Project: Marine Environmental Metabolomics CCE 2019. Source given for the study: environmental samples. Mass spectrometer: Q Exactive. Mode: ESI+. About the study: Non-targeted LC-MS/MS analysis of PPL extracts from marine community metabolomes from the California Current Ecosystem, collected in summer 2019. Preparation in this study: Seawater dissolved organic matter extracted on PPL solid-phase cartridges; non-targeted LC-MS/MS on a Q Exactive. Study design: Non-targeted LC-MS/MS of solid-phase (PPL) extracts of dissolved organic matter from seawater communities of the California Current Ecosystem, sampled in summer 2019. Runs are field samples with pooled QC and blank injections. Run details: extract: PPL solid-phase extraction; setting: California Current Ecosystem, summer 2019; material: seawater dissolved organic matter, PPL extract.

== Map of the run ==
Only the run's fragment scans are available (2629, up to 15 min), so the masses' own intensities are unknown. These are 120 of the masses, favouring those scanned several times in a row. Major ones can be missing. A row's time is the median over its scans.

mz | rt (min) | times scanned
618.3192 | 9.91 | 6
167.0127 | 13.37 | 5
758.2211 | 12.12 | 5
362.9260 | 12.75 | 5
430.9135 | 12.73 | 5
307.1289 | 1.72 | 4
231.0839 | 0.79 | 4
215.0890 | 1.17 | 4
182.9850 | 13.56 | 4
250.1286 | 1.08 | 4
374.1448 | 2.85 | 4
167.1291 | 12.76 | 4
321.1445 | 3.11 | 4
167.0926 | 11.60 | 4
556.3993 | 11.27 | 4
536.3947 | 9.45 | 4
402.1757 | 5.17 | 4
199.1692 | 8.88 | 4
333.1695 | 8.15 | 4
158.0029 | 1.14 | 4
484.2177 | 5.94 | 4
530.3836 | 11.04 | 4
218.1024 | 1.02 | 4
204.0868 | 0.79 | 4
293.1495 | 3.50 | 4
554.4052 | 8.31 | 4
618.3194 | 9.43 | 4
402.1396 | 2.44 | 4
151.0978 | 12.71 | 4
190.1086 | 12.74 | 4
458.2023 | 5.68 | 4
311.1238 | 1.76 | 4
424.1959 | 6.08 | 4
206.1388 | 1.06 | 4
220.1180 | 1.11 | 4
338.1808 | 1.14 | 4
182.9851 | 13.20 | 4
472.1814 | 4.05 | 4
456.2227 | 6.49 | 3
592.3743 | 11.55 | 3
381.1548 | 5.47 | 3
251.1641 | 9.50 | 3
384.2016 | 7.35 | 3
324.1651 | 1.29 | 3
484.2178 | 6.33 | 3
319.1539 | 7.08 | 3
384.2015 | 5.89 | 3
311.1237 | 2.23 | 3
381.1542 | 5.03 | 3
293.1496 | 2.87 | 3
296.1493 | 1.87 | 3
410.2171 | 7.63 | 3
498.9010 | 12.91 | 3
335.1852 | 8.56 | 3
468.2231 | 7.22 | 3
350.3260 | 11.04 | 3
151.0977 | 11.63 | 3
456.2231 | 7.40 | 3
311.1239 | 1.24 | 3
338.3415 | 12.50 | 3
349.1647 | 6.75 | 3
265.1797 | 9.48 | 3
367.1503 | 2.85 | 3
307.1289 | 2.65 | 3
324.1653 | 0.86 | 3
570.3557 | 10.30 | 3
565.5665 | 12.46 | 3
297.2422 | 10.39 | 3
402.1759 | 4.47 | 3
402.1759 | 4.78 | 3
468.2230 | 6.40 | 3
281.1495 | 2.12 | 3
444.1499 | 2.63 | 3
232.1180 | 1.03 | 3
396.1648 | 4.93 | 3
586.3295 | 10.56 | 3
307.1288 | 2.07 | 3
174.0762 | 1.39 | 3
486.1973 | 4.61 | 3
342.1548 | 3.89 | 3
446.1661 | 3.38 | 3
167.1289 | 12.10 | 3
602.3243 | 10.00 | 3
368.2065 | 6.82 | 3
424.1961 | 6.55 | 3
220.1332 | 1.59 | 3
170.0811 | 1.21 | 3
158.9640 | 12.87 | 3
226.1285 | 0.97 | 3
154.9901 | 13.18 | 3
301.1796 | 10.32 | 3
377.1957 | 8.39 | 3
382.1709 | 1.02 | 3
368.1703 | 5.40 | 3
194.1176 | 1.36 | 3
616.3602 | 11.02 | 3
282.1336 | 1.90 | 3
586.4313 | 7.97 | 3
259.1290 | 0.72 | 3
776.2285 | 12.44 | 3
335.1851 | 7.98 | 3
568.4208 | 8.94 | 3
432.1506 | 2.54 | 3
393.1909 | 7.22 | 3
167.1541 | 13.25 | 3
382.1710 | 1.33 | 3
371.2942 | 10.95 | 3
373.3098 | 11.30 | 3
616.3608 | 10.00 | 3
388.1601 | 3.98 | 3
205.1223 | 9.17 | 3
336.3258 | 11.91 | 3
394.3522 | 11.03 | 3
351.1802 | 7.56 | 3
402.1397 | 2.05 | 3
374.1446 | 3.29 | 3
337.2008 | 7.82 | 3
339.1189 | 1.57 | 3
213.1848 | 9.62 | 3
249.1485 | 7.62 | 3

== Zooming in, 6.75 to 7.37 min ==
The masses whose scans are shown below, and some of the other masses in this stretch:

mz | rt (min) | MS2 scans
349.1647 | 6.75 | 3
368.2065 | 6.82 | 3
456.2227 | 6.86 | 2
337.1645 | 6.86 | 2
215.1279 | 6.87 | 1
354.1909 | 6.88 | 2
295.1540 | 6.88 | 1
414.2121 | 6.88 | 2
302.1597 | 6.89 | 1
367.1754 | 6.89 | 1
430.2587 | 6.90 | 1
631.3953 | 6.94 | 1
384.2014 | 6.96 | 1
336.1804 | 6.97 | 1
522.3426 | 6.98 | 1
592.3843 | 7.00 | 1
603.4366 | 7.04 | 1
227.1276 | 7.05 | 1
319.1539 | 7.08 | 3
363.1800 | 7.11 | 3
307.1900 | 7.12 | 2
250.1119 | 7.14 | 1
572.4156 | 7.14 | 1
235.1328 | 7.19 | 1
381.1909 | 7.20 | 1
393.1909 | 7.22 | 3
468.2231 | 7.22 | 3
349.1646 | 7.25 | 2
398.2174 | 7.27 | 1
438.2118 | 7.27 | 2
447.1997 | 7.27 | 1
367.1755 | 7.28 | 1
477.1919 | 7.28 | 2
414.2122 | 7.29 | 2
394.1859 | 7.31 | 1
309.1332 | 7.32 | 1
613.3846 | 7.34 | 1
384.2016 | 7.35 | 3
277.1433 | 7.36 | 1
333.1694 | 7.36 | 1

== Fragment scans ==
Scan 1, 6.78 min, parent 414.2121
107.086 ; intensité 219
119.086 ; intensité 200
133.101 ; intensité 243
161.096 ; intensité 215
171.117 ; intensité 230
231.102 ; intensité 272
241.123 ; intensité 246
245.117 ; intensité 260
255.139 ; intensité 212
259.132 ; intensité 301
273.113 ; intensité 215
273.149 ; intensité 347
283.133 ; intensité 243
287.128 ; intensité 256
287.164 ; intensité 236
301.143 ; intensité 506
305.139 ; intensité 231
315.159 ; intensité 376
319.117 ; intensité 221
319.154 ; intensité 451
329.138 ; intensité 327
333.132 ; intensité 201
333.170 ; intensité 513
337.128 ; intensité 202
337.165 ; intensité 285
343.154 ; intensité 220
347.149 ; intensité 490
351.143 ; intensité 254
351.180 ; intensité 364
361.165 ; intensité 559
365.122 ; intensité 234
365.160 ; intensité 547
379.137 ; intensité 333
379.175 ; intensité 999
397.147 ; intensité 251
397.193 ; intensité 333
Likely formula C20H28O8 ([M+NH4]+, ion C20H32NO8+).
Assigned peaks:
107.086 = C8H11+
119.086 = C9H11+
161.096 = C11H13O+
171.117 = C13H15+
255.139 = C17H19O2+
273.149 = C17H21O3+
287.128 = C17H19O4+
287.164 = C18H23O3+
305.139 = C17H21O5+
315.159 = C19H23O4+
319.154 = C18H23O5+
329.138 = C19H21O5+
333.170 = C19H25O5+
337.165 = C18H25O6+
343.154 = C20H23O5+
347.149 = C19H23O6+
351.180 = C19H27O6+
361.165 = C20H25O6+
365.160 = C19H25O7+
379.175 = C20H27O7+

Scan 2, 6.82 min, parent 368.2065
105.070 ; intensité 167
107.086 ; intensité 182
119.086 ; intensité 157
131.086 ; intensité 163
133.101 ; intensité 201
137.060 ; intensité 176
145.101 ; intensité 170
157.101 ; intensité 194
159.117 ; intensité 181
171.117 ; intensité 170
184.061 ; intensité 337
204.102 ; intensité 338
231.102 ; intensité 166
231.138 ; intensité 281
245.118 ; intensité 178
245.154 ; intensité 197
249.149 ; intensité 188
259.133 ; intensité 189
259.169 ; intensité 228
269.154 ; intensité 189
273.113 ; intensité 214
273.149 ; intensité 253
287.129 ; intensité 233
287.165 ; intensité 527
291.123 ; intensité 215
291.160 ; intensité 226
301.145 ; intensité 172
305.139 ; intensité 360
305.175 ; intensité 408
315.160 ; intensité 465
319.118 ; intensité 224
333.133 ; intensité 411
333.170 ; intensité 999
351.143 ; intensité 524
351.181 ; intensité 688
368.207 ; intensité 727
Ion formula C19H30NO6+; adduct and structure open.
Assigned peaks:
105.070 = C8H9+
107.086 = C8H11+
119.086 = C9H11+
131.086 = C10H11+
137.060 = C8H9O2+
159.117 = C12H15+
171.117 = C13H15+
184.061 = C8H10NO4+
204.102 = C12H14NO2+
231.138 = C15H19O2+
245.154 = C16H21O2+
249.149 = C15H21O3+
259.133 = C16H19O3+
269.154 = C18H21O2+
273.113 = C16H17O4+
273.149 = C17H21O3+
287.129 = C17H19O4+
287.165 = C18H23O3+
291.123 = C16H19O5+
291.160 = C17H23O4+
301.145 = C18H21O4+
305.139 = C17H21O5+
305.175 = C18H25O4+
315.160 = C19H23O4+
333.170 = C19H25O5+
351.181 = C19H27O6+
368.207 = C19H30NO6+ precursor

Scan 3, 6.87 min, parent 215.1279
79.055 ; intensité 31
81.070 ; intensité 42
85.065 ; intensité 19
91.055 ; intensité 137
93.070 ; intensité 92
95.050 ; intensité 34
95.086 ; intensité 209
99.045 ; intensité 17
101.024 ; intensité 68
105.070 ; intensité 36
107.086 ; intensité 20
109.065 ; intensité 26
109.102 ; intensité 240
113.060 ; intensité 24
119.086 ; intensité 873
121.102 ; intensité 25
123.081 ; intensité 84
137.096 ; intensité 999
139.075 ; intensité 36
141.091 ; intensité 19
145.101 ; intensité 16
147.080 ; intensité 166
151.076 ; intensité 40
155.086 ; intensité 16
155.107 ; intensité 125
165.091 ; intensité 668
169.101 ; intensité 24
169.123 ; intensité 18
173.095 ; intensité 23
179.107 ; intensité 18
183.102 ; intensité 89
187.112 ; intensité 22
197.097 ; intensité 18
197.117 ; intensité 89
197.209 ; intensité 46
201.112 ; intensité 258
Likely formula C11H18O4 ([M+H]+, ion C11H19O4+).
Assigned peaks:
81.070 = C6H9+
91.055 = C7H7+
93.070 = C7H9+
95.086 = C7H11+
101.024 = C4H5O3+
109.102 = C8H13+
119.086 = C9H11+
123.081 = C8H11O+
137.096 = C9H13O+
147.080 = C10H11O+
155.107 = C9H15O2+
165.091 = C10H13O2+
183.102 = C10H15O3+
197.117 = C11H17O3+
201.112 = C10H17O4+
Ranked candidates for C11H18O4 [M+H]+:
3-cyclohexyl-4-methoxy-4-oxobutanoic acid, COC(=O)C(CC(=O)O)C1CCCCC1, p=0.08
2-(cyclohexylmethyl)-3-methoxy-3-oxopropanoic acid, COC(=O)C(CC1CCCCC1)C(=O)O, p=0.04
not listed, p=0.88

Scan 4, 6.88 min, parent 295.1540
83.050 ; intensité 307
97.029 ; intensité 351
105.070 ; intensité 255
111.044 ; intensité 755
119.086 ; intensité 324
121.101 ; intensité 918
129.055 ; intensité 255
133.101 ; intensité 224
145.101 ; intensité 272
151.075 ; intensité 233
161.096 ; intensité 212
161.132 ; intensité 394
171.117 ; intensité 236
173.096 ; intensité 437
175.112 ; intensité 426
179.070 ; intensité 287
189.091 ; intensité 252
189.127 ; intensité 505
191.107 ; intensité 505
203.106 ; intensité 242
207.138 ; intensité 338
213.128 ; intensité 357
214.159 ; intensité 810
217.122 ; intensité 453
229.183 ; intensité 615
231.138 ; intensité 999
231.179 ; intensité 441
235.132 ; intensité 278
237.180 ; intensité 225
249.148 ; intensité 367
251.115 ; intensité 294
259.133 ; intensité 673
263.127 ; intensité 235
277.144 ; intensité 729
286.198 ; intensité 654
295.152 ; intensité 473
Likely formula C16H22O5 ([M+H]+, ion C16H23O5+).
Assigned peaks:
83.050 = C5H7O+
97.029 = C5H5O2+
105.070 = C8H9+
111.044 = C6H7O2+
119.086 = C9H11+
129.055 = C6H9O3+
151.075 = C9H11O2+
161.096 = C11H13O+
161.132 = C12H17+
171.117 = C13H15+
173.096 = C12H13O+
175.112 = C12H15O+
179.070 = C10H11O3+
189.091 = C12H13O2+
189.127 = C13H17O+
191.107 = C12H15O2+
203.106 = C13H15O2+
207.138 = C13H19O2+
213.128 = C15H17O+
217.122 = C14H17O2+
231.138 = C15H19O2+
259.133 = C16H19O3+
277.144 = C16H21O4+
295.152 = C16H23O5+ precursor

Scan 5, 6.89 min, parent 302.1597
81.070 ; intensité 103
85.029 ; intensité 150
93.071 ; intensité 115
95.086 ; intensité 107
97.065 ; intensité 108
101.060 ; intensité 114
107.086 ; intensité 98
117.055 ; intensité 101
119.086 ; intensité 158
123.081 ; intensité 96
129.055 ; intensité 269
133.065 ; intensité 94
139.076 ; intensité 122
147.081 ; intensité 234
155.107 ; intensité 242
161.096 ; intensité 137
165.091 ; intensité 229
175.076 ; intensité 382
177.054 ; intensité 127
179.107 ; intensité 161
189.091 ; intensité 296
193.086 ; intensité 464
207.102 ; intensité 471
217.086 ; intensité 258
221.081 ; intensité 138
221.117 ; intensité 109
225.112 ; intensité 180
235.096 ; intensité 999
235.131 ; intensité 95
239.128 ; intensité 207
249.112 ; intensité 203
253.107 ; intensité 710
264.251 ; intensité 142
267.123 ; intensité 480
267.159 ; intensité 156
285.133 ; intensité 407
Likely formula C14H20O6 ([M+NH4]+, ion C14H24NO6+).
Assigned peaks:
81.070 = C6H9+
85.029 = C4H5O2+
93.071 = C7H9+
95.086 = C7H11+
97.065 = C6H9O+
101.060 = C5H9O2+
107.086 = C8H11+
117.055 = C5H9O3+
119.086 = C9H11+
123.081 = C8H11O+
129.055 = C6H9O3+
133.065 = C9H9O+
139.076 = C8H11O2+
147.081 = C10H11O+
155.107 = C9H15O2+
161.096 = C11H13O+
165.091 = C10H13O2+
175.076 = C11H11O2+
179.107 = C11H15O2+
189.091 = C12H13O2+
193.086 = C11H13O3+
207.102 = C12H15O3+
217.086 = C13H13O3+
221.081 = C12H13O4+
235.096 = C13H15O4+
239.128 = C13H19O4+
253.107 = C13H17O5+
267.123 = C14H19O5+
285.133 = C14H21O6+

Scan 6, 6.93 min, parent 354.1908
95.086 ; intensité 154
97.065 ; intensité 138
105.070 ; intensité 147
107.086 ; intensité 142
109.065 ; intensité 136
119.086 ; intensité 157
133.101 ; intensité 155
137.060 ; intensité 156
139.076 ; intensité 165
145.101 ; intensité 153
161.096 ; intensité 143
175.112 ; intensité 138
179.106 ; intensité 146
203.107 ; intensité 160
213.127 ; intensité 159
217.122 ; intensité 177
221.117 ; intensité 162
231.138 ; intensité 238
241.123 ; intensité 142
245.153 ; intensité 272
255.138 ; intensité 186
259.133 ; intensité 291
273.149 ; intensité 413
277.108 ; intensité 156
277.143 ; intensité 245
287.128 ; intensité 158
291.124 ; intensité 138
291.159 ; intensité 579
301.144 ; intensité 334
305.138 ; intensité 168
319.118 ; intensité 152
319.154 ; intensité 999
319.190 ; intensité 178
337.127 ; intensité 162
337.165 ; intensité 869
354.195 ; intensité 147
Likely formula C18H24O6 ([M+NH4]+, ion C18H28NO6+).
Assigned peaks:
95.086 = C7H11+
97.065 = C6H9O+
105.070 = C8H9+
107.086 = C8H11+
109.065 = C7H9O+
119.086 = C9H11+
137.060 = C8H9O2+
139.076 = C8H11O2+
161.096 = C11H13O+
175.112 = C12H15O+
179.106 = C11H15O2+
203.107 = C13H15O2+
213.127 = C15H17O+
217.122 = C14H17O2+
231.138 = C15H19O2+
241.123 = C16H17O2+
245.153 = C16H21O2+
255.138 = C17H19O2+
259.133 = C16H19O3+
273.149 = C17H21O3+
277.108 = C15H17O5+
277.143 = C16H21O4+
287.128 = C17H19O4+
291.124 = C16H19O5+
291.159 = C17H23O4+
301.144 = C18H21O4+
319.154 = C18H23O5+
337.165 = C18H25O6+
354.195 = C18H28NO6+ precursor

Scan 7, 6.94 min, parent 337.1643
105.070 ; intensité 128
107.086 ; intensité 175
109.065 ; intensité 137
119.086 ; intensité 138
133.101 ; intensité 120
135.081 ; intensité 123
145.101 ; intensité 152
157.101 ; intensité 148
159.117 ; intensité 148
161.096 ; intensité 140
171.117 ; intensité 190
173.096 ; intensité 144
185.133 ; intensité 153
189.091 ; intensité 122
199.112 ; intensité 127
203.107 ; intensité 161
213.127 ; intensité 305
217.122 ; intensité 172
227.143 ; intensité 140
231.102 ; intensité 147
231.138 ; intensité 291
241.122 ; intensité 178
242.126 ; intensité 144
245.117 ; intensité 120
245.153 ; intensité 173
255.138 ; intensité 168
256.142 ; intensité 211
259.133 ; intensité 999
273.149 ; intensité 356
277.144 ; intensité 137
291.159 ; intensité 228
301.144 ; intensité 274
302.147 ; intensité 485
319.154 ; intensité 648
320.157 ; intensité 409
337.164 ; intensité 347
Likely formula C18H24O6 ([M+H]+, ion C18H25O6+).
Assigned peaks:
105.070 = C8H9+
107.086 = C8H11+
109.065 = C7H9O+
119.086 = C9H11+
135.081 = C9H11O+
159.117 = C12H15+
161.096 = C11H13O+
171.117 = C13H15+
173.096 = C12H13O+
185.133 = C14H17+
189.091 = C12H13O2+
199.112 = C14H15O+
203.107 = C13H15O2+
213.127 = C15H17O+
217.122 = C14H17O2+
227.143 = C16H19O+
231.102 = C14H15O3+
231.138 = C15H19O2+
241.122 = C16H17O2+
255.138 = C17H19O2+
259.133 = C16H19O3+
273.149 = C17H21O3+
277.144 = C16H21O4+
291.159 = C17H23O4+
301.144 = C18H21O4+
319.154 = C18H23O5+
337.164 = C18H25O6+ precursor

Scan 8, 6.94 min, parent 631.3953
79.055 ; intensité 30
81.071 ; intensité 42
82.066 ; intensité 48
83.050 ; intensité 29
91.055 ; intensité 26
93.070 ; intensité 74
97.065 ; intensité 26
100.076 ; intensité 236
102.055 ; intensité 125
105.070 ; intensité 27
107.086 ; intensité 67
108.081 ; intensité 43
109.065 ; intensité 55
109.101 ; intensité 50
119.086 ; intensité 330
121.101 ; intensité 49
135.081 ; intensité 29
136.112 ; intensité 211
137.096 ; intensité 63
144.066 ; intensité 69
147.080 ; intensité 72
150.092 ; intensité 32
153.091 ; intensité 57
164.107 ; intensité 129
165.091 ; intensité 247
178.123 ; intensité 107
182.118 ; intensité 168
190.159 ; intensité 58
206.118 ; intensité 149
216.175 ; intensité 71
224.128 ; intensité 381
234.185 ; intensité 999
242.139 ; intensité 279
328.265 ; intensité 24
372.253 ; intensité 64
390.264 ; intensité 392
Tentative composition C35H55N2O8+.
Assigned peaks:
81.071 = C6H9+
82.066 = C5H8N+
93.070 = C7H9+
100.076 = C5H10NO+
102.055 = C4H8NO2+
107.086 = C8H11+
108.081 = C7H10N+
109.065 = C7H9O+
109.101 = C8H13+
119.086 = C9H11+
136.112 = C9H14N+
137.096 = C9H13O+
144.066 = C6H10NO3+
147.080 = C10H11O+
153.091 = C9H13O2+
164.107 = C10H14NO+
165.091 = C10H13O2+
178.123 = C11H16NO+
182.118 = C10H16NO2+
190.159 = C13H20N+
206.118 = C12H16NO2+
216.175 = C15H22N+
224.128 = C12H18NO3+
234.185 = C15H24NO+
242.139 = C12H20NO4+
390.264 = C23H36NO4+

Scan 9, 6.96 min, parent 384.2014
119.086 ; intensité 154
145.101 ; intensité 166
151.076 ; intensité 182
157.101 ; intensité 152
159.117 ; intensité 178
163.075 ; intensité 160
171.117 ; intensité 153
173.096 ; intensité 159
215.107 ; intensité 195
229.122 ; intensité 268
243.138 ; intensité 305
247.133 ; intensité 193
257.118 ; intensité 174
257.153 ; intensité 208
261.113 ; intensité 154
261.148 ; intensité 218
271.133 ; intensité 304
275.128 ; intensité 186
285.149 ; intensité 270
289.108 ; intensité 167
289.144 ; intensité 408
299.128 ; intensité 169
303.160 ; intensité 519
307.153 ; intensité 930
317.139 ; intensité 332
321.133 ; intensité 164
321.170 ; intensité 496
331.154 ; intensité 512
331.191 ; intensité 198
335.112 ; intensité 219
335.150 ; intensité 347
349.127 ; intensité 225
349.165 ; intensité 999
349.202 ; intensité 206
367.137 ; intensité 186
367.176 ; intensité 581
Likely formula C19H26O7 ([M+NH4]+, ion C19H30NO7+).
Assigned peaks:
119.086 = C9H11+
151.076 = C9H11O2+
159.117 = C12H15+
163.075 = C10H11O2+
171.117 = C13H15+
173.096 = C12H13O+
243.138 = C16H19O2+
247.133 = C15H19O3+
257.118 = C16H17O3+
271.133 = C17H19O3+
275.128 = C16H19O4+
285.149 = C18H21O3+
289.108 = C16H17O5+
289.144 = C17H21O4+
299.128 = C18H19O4+
303.160 = C18H23O4+
317.139 = C18H21O5+
321.170 = C18H25O5+
331.154 = C19H23O5+
335.150 = C18H23O6+
349.165 = C19H25O6+
367.176 = C19H27O7+

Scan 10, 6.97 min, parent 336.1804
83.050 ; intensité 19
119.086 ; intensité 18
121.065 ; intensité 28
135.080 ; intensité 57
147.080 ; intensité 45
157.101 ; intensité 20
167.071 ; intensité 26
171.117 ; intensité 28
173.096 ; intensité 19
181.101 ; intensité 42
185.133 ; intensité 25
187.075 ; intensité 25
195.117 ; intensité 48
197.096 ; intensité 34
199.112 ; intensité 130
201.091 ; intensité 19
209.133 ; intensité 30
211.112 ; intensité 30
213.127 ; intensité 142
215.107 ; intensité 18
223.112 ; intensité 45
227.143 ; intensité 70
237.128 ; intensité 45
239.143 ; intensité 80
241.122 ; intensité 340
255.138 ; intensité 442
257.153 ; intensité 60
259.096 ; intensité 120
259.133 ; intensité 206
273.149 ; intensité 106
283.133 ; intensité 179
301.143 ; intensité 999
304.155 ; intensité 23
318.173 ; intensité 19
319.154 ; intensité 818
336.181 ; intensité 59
Likely formula C18H22O5 ([M+NH4]+, ion C18H26NO5+).
Assigned peaks:
135.080 = C9H11O+
147.080 = C10H11O+
181.101 = C14H13+
195.117 = C15H15+
199.112 = C14H15O+
213.127 = C15H17O+
223.112 = C16H15O+
227.143 = C16H19O+
237.128 = C17H17O+
239.143 = C17H19O+
241.122 = C16H17O2+
255.138 = C17H19O2+
259.096 = C15H15O4+
259.133 = C16H19O3+
273.149 = C17H21O3+
283.133 = C18H19O3+
301.143 = C18H21O4+
336.181 = C18H26NO5+ precursor

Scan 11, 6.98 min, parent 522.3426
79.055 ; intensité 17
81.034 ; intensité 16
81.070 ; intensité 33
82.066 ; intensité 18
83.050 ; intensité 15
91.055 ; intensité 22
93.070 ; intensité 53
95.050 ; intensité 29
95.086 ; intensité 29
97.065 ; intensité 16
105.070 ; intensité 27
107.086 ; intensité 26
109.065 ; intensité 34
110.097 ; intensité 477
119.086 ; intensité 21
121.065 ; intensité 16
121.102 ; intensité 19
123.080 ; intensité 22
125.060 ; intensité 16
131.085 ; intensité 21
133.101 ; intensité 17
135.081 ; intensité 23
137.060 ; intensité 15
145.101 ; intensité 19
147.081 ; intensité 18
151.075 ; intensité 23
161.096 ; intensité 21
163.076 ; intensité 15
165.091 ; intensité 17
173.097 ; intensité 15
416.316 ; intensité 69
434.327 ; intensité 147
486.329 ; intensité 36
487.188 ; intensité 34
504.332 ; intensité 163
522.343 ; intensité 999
Ion formula C29H48NO7+; adduct and structure open.
Assigned peaks:
81.070 = C6H9+
91.055 = C7H7+
93.070 = C7H9+
95.050 = C6H7O+
95.086 = C7H11+
105.070 = C8H9+
107.086 = C8H11+
109.065 = C7H9O+
110.097 = C7H12N+
119.086 = C9H11+
123.080 = C8H11O+
131.085 = C10H11+
135.081 = C9H11O+
151.075 = C9H11O2+
161.096 = C11H13O+
416.316 = C26H42NO3+
434.327 = C26H44NO4+
504.332 = C29H46NO6+
522.343 = C29H48NO7+ precursor

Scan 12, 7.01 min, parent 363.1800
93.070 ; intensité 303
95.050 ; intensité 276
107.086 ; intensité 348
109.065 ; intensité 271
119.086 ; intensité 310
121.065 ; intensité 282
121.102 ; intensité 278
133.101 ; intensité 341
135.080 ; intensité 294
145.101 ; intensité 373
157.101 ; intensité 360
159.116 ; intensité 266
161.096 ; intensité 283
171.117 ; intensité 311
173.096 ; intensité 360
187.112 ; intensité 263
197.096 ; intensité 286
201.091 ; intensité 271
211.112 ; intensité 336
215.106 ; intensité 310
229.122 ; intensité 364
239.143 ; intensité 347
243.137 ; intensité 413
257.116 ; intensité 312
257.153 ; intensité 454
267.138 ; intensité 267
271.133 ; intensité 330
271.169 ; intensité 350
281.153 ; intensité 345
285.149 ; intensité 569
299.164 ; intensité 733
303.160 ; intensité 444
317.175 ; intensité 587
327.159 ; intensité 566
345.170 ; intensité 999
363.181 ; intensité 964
Likely formula C20H26O6 ([M+H]+, ion C20H27O6+).
Assigned peaks:
93.070 = C7H9+
95.050 = C6H7O+
107.086 = C8H11+
109.065 = C7H9O+
119.086 = C9H11+
121.065 = C8H9O+
135.080 = C9H11O+
161.096 = C11H13O+
171.117 = C13H15+
173.096 = C12H13O+
187.112 = C13H15O+
197.096 = C14H13O+
201.091 = C13H13O2+
211.112 = C15H15O+
229.122 = C15H17O2+
239.143 = C17H19O+
267.138 = C18H19O2+
271.133 = C17H19O3+
271.169 = C18H23O2+
285.149 = C18H21O3+
299.164 = C19H23O3+
303.160 = C18H23O4+
317.175 = C19H25O4+
327.159 = C20H23O4+
345.170 = C20H25O5+
363.181 = C20H27O6+ precursor

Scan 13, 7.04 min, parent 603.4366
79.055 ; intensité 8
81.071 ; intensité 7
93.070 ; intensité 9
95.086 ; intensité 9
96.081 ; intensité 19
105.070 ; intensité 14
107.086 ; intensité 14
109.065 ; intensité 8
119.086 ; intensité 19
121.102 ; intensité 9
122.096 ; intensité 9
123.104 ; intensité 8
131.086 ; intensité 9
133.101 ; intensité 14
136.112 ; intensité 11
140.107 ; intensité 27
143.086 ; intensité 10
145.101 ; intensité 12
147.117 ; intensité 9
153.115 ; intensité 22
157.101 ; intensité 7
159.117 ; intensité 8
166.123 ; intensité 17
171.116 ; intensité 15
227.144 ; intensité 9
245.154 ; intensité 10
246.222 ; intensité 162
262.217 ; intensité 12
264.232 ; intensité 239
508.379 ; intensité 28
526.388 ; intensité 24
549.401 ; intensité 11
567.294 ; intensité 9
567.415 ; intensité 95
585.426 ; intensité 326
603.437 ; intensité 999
Ion formula C35H59N2O6+; adduct and structure open.
Assigned peaks:
96.081 = C6H10N+
105.070 = C8H9+
107.086 = C8H11+
119.086 = C9H11+
140.107 = C8H14NO+
166.123 = C10H16NO+
246.222 = C17H28N+
508.379 = C33H50NO3+
585.426 = C35H57N2O5+
603.437 = C35H59N2O6+ precursor

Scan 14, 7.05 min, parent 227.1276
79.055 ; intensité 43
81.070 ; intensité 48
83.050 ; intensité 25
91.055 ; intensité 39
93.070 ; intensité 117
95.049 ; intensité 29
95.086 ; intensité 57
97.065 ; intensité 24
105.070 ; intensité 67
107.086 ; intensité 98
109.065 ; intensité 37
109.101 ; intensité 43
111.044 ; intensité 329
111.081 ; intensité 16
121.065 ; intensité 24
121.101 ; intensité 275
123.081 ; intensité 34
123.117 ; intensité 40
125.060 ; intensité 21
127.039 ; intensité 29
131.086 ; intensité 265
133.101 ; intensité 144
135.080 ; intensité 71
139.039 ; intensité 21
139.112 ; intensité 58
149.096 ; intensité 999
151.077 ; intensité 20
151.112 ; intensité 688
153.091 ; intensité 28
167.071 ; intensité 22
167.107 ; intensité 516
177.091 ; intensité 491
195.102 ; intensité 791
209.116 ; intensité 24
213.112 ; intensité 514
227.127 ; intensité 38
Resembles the [M+H]+ spectrum of Methyl jasmonate (CCC=CCC1C(=O)CCC1CC(=O)OC, m/z 225.1485); the precursor differs by +O -CH2. (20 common, 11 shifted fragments) Ion C12H19O4+, neutral C12H18O4. The formula is firmer than the structure.
Assigned peaks:
79.055 = C6H7+
81.070 = C6H9+
83.050 = C5H7O+
91.055 = C7H7+
93.070 = C7H9+
95.049 = C6H7O+
95.086 = C7H11+
97.065 = C6H9O+
105.070 = C8H9+
107.086 = C8H11+
109.065 = C7H9O+
109.101 = C8H13+
111.044 = C6H7O2+
111.081 = C7H11O+
121.065 = C8H9O+
123.081 = C8H11O+
123.117 = C9H15+
125.060 = C7H9O2+
131.086 = C10H11+
135.080 = C9H11O+
139.039 = C7H7O3+
149.096 = C10H13O+
151.112 = C10H15O+
153.091 = C9H13O2+
167.071 = C9H11O3+
167.107 = C10H15O2+
177.091 = C11H13O2+
195.102 = C11H15O3+
227.127 = C12H19O4+ precursor

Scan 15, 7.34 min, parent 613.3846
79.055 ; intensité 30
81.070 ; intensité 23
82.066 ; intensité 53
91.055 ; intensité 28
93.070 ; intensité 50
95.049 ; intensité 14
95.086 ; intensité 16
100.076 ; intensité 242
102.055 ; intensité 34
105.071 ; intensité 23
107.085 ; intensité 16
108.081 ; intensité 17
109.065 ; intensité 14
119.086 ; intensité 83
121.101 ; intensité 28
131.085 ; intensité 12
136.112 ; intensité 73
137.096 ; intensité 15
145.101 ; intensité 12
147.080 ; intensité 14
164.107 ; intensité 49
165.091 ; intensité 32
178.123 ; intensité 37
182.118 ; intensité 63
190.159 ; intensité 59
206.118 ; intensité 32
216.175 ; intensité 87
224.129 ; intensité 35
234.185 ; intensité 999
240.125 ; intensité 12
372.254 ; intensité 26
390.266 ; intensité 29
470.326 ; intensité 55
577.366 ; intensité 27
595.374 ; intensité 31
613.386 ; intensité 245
Tentative composition C35H53N2O7+.
Assigned peaks:
82.066 = C5H8N+
93.070 = C7H9+
100.076 = C5H10NO+
119.086 = C9H11+
136.112 = C9H14N+
164.107 = C10H14NO+
182.118 = C10H16NO2+
190.159 = C13H20N+
216.175 = C15H22N+
234.185 = C15H24NO+
613.386 = C35H53N2O7+ precursor

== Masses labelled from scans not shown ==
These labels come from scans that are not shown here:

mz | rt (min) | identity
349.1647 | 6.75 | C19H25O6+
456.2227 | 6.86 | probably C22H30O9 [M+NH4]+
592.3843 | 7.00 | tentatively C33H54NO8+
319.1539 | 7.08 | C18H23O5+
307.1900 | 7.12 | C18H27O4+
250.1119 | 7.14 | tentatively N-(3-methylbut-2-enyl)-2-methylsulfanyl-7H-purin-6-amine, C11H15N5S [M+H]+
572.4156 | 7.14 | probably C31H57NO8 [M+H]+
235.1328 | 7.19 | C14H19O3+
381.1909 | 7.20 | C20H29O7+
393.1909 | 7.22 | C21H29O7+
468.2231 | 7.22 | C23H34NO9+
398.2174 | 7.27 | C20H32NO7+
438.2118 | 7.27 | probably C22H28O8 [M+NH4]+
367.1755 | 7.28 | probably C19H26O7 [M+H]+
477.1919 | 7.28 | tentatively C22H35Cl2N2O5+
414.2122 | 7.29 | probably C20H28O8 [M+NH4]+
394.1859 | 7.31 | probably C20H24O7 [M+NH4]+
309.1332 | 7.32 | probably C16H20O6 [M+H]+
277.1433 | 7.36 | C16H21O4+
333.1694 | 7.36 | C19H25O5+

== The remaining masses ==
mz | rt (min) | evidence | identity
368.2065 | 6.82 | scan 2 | C19H30NO6+
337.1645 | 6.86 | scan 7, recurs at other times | probably C18H24O6 [M+H]+ (perhaps background, or a peak's tail)
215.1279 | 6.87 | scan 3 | probably C11H18O4 [M+H]+
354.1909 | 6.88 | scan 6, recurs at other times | probably C18H24O6 [M+NH4]+ (perhaps background, or a peak's tail)
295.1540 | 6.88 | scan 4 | probably C16H22O5 [M+H]+
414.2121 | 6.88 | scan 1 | probably C20H28O8 [M+NH4]+
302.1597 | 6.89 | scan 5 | probably C14H20O6 [M+NH4]+
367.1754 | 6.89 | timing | probably [M+H]+ of the molecule that gives 384.2014 (C19H26O7)
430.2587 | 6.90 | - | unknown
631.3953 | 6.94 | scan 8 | tentatively C35H55N2O8+
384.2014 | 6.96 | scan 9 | probably C19H26O7 [M+NH4]+
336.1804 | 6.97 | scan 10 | probably C18H22O5 [M+NH4]+
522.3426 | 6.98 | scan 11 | C29H48NO7+
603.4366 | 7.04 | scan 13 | C35H59N2O6+
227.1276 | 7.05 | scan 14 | probably C12H18O4 [M+H]+
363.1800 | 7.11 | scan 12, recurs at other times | probably C20H26O6 [M+H]+ (perhaps background, or a peak's tail)
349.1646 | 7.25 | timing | probably [M+H-H2O]+ of the molecule that gives 367.1755 (C19H26O7)
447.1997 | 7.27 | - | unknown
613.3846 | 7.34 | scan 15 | tentatively C35H53N2O7+
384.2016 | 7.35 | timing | probably [M+NH4]+ of the molecule that gives 367.1755 (C19H26O7)

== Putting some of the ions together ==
- At 6.96 min, 2 masses probably come from one molecule, C19H26O7: 384.2014 [M+NH4]+ and 367.1754 [M+H]+.
- At 7.28 min, 3 masses probably come from one molecule, C19H26O7: 367.1755 [M+H]+, 384.2016 [M+NH4]+ and 349.1646 [M+H-H2O]+.